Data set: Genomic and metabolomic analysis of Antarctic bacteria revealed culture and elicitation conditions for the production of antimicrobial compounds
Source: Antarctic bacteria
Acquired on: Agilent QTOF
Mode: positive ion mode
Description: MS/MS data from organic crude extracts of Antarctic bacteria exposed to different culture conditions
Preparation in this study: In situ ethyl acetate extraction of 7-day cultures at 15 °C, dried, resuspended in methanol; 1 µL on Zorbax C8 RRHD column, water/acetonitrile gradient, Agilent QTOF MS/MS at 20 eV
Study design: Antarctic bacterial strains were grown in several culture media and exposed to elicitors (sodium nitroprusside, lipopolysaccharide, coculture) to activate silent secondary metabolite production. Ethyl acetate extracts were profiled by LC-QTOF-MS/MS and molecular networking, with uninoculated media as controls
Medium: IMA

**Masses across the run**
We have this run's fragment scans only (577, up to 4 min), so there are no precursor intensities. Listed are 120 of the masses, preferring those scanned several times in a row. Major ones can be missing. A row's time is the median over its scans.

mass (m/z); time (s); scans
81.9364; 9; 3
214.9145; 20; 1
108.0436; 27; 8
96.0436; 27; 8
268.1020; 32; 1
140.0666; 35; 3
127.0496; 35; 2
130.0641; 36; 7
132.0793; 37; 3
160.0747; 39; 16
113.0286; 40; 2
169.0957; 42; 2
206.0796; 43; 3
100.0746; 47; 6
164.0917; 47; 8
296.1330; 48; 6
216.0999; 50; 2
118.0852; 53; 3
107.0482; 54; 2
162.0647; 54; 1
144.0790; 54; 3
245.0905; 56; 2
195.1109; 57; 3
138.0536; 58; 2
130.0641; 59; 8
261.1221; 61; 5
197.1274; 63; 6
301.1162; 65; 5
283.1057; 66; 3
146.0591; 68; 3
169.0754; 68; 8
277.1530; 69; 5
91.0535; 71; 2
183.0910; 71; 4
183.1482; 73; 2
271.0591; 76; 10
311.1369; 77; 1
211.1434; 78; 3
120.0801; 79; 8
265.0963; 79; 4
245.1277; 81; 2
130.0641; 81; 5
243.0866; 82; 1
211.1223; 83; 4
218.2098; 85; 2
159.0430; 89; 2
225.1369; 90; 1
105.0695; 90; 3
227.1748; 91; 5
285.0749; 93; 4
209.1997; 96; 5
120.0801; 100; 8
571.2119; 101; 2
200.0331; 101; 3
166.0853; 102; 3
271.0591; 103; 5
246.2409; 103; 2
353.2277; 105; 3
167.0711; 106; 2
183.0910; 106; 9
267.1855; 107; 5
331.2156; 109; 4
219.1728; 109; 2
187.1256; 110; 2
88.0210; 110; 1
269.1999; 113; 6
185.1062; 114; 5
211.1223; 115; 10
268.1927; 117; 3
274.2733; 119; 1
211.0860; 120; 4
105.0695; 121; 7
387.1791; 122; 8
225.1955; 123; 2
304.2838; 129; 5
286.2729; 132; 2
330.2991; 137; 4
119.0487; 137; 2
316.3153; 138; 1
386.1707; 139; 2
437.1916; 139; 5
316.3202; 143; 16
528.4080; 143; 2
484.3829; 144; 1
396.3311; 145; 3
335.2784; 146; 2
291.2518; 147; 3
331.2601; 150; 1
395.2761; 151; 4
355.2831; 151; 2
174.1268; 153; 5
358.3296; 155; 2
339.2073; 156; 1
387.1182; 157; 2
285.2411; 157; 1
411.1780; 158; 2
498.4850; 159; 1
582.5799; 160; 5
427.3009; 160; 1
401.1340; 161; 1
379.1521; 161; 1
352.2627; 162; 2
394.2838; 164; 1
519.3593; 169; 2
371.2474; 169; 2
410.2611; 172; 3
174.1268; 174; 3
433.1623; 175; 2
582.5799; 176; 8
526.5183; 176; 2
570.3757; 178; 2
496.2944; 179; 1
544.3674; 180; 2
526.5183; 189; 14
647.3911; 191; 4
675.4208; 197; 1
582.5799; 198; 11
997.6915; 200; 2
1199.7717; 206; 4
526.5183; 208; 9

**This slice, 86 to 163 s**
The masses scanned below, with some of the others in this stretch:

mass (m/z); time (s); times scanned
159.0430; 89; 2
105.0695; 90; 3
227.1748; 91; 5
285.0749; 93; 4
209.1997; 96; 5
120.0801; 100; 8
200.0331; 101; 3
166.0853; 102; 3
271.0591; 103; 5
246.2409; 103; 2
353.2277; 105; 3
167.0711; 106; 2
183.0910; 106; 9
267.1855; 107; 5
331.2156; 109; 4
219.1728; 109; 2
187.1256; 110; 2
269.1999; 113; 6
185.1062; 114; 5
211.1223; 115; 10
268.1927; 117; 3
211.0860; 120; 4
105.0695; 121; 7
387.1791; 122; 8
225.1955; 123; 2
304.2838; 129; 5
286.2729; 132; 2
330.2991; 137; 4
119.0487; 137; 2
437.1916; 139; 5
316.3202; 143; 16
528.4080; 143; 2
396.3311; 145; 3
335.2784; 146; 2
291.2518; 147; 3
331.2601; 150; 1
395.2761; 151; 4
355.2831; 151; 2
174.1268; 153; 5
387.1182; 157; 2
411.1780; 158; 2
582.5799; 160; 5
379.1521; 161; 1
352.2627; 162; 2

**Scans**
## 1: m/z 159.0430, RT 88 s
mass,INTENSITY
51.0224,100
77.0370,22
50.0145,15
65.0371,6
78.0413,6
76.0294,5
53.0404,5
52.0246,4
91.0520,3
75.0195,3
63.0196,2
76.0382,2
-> Ion formula C10H7O2+; adduct and structure open.
Peaks: 51.0224 C4H3+; 77.0370 C6H5+

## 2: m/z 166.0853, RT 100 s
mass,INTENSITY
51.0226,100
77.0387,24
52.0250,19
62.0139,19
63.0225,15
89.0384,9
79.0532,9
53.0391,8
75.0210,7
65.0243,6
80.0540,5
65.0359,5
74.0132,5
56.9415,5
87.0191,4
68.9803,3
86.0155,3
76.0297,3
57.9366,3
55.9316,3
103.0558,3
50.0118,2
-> Ion formula C9H12NO2+; adduct and structure open.
Peaks: 51.0226 C4H3+; 53.0391 C4H5+; 63.0225 C5H3+; 77.0387 C6H5+; 79.0532 C6H7+; 89.0384 C7H5+

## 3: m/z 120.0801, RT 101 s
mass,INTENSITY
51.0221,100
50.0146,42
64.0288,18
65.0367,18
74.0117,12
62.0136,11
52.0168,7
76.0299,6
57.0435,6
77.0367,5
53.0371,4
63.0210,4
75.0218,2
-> Ion formula C8H10N+; adduct and structure open.
Peaks: 51.0221 C4H3+; 53.0371 C4H5+; 77.0367 C6H5+

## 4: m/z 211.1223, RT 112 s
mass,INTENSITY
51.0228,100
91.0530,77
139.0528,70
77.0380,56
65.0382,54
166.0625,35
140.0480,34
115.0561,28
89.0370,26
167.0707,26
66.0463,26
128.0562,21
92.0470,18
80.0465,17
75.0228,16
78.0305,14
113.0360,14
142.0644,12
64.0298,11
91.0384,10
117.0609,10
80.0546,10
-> Likely formula C14H14N2 ([M+H]+, ion C14H15N2+).
Peaks: 51.0228 C4H3+; 65.0382 C5H5+; 77.0380 C6H5+; 89.0370 C7H5+; 91.0530 C7H7+; 139.0528 C11H7+; 140.0480 C10H6N+; 142.0644 C10H8N+
Structure candidates for C14H14N2 [M+H]+, most likely first: N,N-diphenylaziridin-1-amine, c1ccc(N(c2ccccc2)N2CC2)cc1 (0.07); 2-ethenyl-1,1-diphenylhydrazine, C=CNN(c1ccccc1)c1ccccc1 (0.05); something else (0.88)

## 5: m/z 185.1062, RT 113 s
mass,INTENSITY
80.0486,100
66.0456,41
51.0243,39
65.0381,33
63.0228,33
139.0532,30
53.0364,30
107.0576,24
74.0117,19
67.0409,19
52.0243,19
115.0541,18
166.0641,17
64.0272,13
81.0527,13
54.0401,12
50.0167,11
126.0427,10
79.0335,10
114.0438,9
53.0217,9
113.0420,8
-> Likely formula C12H12N2 ([M+H]+, ion C12H13N2+).
Peaks: 51.0243 C4H3+; 63.0228 C5H3+; 65.0381 C5H5+; 80.0486 C5H6N+; 115.0541 C9H7+; 139.0532 C11H7+

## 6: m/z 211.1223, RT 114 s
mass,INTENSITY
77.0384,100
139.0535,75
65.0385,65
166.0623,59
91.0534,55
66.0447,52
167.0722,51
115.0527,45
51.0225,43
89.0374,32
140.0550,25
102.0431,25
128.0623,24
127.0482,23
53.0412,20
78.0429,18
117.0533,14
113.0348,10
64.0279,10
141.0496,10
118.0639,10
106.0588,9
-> Likely formula C14H14N2 ([M+H]+, ion C14H15N2+).
Peaks: 51.0225 C4H3+; 65.0385 C5H5+; 77.0384 C6H5+; 89.0374 C7H5+; 91.0534 C7H7+; 115.0527 C9H7+; 118.0639 C8H8N+; 139.0535 C11H7+
Structure candidates for C14H14N2 [M+H]+, most likely first: N,N-diphenylaziridin-1-amine, c1ccc(N(c2ccccc2)N2CC2)cc1 (0.07); 2-ethenyl-1,1-diphenylhydrazine, C=CNN(c1ccccc1)c1ccccc1 (0.05); something else (0.88)

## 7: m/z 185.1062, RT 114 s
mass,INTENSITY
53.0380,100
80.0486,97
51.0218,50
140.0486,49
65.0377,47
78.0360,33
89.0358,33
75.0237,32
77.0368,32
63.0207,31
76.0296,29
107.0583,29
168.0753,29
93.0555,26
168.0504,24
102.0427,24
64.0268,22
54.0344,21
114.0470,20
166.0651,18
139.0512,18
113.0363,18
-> Likely formula C12H12N2 ([M+H]+, ion C12H13N2+).
Peaks: 51.0218 C4H3+; 53.0380 C4H5+; 54.0344 C3H4N+; 65.0377 C5H5+; 77.0368 C6H5+; 80.0486 C5H6N+; 140.0486 C10H6N+

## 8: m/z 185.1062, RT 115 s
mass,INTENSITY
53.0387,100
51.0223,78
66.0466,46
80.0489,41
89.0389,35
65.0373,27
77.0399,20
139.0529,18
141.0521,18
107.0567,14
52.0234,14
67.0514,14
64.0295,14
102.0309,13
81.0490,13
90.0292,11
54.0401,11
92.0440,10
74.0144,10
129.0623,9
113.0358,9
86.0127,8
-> Likely formula C12H12N2 ([M+H]+, ion C12H13N2+).
Peaks: 51.0223 C4H3+; 53.0387 C4H5+; 65.0373 C5H5+; 77.0399 C6H5+; 80.0489 C5H6N+; 89.0389 C7H5+; 139.0529 C11H7+
Structure candidates for C12H12N2 [M+H]+, most likely first: N-Phenyl-1,4-benzenediamine, Nc1ccc(Nc2ccccc2)cc1 (0.20); 2-N-phenylbenzene-1,2-diamine, Nc1ccccc1Nc1ccccc1 (0.04); something else (0.76)

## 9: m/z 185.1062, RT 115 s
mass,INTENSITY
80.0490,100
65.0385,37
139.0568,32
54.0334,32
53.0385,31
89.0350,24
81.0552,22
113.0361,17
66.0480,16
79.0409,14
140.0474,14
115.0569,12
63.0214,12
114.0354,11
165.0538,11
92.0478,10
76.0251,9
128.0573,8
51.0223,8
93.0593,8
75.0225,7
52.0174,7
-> Likely formula C12H12N2 ([M+H]+, ion C12H13N2+).
Peaks: 51.0223 C4H3+; 52.0174 C3H2N+; 53.0385 C4H5+; 54.0334 C3H4N+; 63.0214 C5H3+; 65.0385 C5H5+; 80.0490 C5H6N+; 92.0478 C6H6N+; 140.0474 C10H6N+

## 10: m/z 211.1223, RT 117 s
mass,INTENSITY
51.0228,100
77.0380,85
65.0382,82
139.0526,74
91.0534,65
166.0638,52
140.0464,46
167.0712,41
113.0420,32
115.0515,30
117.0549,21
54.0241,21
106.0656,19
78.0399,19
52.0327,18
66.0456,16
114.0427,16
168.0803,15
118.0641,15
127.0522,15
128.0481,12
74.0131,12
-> Likely formula C14H14N2 ([M+H]+, ion C14H15N2+).
Peaks: 51.0228 C4H3+; 65.0382 C5H5+; 77.0380 C6H5+; 91.0534 C7H7+; 106.0656 C7H8N+; 118.0641 C8H8N+; 127.0522 C10H7+; 128.0481 C9H6N+; 139.0526 C11H7+; 166.0638 C12H8N+; 168.0803 C12H10N+
Structure candidates for C14H14N2 [M+H]+, most likely first: N,N-diphenylaziridin-1-amine, c1ccc(N(c2ccccc2)N2CC2)cc1 (0.07); 2-ethenyl-1,1-diphenylhydrazine, C=CNN(c1ccccc1)c1ccccc1 (0.05); something else (0.88)

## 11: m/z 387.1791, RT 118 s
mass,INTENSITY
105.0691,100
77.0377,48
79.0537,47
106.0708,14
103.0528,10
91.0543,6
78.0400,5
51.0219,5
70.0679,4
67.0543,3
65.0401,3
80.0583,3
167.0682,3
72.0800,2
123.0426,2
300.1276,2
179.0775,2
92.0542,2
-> Formula only (level 4): C22H26O6, [M+H]+.
Peaks: 51.0219 C4H3+; 77.0377 C6H5+; 79.0537 C6H7+; 91.0543 C7H7+; 103.0528 C8H7+; 105.0691 C8H9+

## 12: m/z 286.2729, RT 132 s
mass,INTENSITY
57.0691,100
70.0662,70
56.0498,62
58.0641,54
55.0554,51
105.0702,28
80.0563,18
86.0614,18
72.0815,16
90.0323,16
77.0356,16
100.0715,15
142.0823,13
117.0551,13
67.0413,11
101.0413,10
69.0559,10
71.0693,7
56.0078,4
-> Ion formula C17H36NO2+; adduct and structure open.
Peaks: 55.0554 C4H7+; 56.0498 C3H6N+; 57.0691 C4H9+; 58.0641 C3H8N+; 70.0662 C4H8N+; 72.0815 C4H10N+; 86.0614 C4H8NO+; 105.0702 C8H9+

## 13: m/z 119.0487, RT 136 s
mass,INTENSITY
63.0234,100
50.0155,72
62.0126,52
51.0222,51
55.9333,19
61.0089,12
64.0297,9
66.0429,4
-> Likely formula C8H6O ([M+H]+, ion C8H7O+).
Peaks: 51.0222 C4H3+; 63.0234 C5H3+

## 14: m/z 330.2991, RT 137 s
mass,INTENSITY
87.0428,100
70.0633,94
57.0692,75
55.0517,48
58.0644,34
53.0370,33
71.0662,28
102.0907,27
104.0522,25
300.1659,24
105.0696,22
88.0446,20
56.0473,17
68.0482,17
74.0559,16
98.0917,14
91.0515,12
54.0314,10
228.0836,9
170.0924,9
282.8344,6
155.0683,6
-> Ion formula C19H40NO3+; adduct and structure open.
Peaks: 53.0370 C4H5+; 57.0692 C4H9+; 58.0644 C3H8N+; 68.0482 C4H6N+; 70.0633 C4H8N+; 87.0428 C4H7O2+; 102.0907 C5H12NO+; 105.0696 C8H9+

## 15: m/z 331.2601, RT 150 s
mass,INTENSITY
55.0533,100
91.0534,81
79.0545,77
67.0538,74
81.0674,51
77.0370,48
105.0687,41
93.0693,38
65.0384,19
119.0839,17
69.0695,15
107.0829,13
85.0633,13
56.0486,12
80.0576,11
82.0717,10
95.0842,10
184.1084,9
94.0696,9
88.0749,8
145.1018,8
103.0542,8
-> Likely formula C22H34O2 ([M+H]+, ion C22H35O2+).
Peaks: 55.0533 C4H7+; 65.0384 C5H5+; 67.0538 C5H7+; 69.0695 C5H9+; 77.0370 C6H5+; 79.0545 C6H7+; 85.0633 C5H9O+; 91.0534 C7H7+; 93.0693 C7H9+; 95.0842 C7H11+; 103.0542 C8H7+; 105.0687 C8H9+; 119.0839 C9H11+; 145.1018 C11H13+

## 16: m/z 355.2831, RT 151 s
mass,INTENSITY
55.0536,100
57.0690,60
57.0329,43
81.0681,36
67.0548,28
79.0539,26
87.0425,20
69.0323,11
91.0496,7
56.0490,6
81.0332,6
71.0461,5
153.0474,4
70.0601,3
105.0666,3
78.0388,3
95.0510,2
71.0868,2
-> Ion formula C21H39O4+; adduct and structure open.
Peaks: 55.0536 C4H7+; 57.0329 C3H5O+; 57.0690 C4H9+; 67.0548 C5H7+; 69.0323 C4H5O+; 79.0539 C6H7+; 81.0332 C5H5O+; 81.0681 C6H9+; 87.0425 C4H7O2+

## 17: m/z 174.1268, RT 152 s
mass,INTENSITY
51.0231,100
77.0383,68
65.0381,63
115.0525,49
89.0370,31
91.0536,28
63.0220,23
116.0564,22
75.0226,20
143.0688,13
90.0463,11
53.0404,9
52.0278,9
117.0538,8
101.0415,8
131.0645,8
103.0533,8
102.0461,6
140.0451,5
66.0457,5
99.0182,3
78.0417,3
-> Ion formula C12H16N+; adduct and structure open.
Peaks: 51.0231 C4H3+; 63.0220 C5H3+; 65.0381 C5H5+; 77.0383 C6H5+; 89.0370 C7H5+; 91.0536 C7H7+; 103.0533 C8H7+; 115.0525 C9H7+

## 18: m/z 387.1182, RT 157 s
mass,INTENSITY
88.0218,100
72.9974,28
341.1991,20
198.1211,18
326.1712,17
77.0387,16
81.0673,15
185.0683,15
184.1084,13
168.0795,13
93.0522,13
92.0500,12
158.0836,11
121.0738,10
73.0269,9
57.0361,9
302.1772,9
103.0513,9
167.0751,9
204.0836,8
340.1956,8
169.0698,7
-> Low-mass fragments fit 92.0500 C6H6N+, 77.0387 C6H5+, 73.0269 C3H5O2+. Formula: undetermined. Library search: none.

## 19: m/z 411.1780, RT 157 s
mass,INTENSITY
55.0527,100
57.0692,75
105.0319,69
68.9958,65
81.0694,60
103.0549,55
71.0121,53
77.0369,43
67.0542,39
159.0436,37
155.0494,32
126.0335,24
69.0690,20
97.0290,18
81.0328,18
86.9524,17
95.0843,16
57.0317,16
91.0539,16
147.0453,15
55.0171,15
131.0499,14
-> Candidate ion formulas, none certain: C24H27O6+ 0.76. If C24H27O6+: fragments: 159.0436 C10H7O2+, 155.0494 C11H7O+, 131.0499 C9H7O+, 105.0319 C7H5O+, 103.0549 C8H7+, 97.0290 C5H5O2+, 95.0843 C7H11+, 91.0539 C7H7+, 81.0694 C6H9+, 81.0328 C5H5O+, 77.0369 C6H5+, 71.0121 C3H3O2+, 69.0690 C5H9+, 68.9958 C3HO2+, 67.0542 C5H7+, 57.0692 C4H9+, 57.0317 C3H5O+, 55.0527 C4H7+, 55.0171 C3H3O+. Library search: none.

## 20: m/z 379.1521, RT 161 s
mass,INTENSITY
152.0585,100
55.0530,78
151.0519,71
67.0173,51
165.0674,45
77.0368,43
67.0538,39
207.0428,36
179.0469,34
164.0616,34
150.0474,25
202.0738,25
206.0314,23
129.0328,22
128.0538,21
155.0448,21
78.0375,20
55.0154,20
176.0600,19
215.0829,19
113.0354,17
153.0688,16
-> Low-mass fragments fit 55.0530 C4H7+. Formula: undetermined. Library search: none.

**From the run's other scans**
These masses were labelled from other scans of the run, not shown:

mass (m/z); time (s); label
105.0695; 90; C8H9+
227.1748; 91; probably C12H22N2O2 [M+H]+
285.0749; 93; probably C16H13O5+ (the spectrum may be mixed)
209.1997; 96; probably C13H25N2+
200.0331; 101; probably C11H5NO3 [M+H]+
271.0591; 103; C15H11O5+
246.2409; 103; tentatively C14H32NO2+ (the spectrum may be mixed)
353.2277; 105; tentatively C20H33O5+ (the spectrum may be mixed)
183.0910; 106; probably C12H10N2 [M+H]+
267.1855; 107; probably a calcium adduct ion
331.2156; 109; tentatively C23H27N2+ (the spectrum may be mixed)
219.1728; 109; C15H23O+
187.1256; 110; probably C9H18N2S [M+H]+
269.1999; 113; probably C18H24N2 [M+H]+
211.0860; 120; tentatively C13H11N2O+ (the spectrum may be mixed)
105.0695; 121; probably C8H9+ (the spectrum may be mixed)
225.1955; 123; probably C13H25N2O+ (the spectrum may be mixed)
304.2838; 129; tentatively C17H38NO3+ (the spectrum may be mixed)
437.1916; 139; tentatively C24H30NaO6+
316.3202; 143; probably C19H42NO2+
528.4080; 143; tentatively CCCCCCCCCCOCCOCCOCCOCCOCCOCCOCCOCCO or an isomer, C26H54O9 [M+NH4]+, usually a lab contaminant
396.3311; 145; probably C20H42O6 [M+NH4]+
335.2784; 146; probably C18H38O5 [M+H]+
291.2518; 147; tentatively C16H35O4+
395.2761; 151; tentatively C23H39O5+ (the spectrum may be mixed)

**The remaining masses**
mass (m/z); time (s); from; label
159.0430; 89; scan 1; C10H7O2+
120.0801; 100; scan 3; C8H10N+
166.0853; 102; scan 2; C9H12NO2+
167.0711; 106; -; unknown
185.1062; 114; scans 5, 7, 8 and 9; probably C12H12N2 [M+H]+
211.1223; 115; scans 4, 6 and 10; probably C14H14N2 [M+H]+
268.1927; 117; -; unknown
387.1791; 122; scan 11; probably C22H26O6 [M+H]+
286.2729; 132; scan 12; C17H36NO2+
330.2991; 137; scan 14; C19H40NO3+
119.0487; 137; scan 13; probably C8H6O [M+H]+
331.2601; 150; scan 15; probably C22H34O2 [M+H]+
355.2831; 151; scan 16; C21H39O4+
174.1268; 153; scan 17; C12H16N+
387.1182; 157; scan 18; unknown
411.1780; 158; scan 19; unknown
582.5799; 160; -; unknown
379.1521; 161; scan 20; unknown
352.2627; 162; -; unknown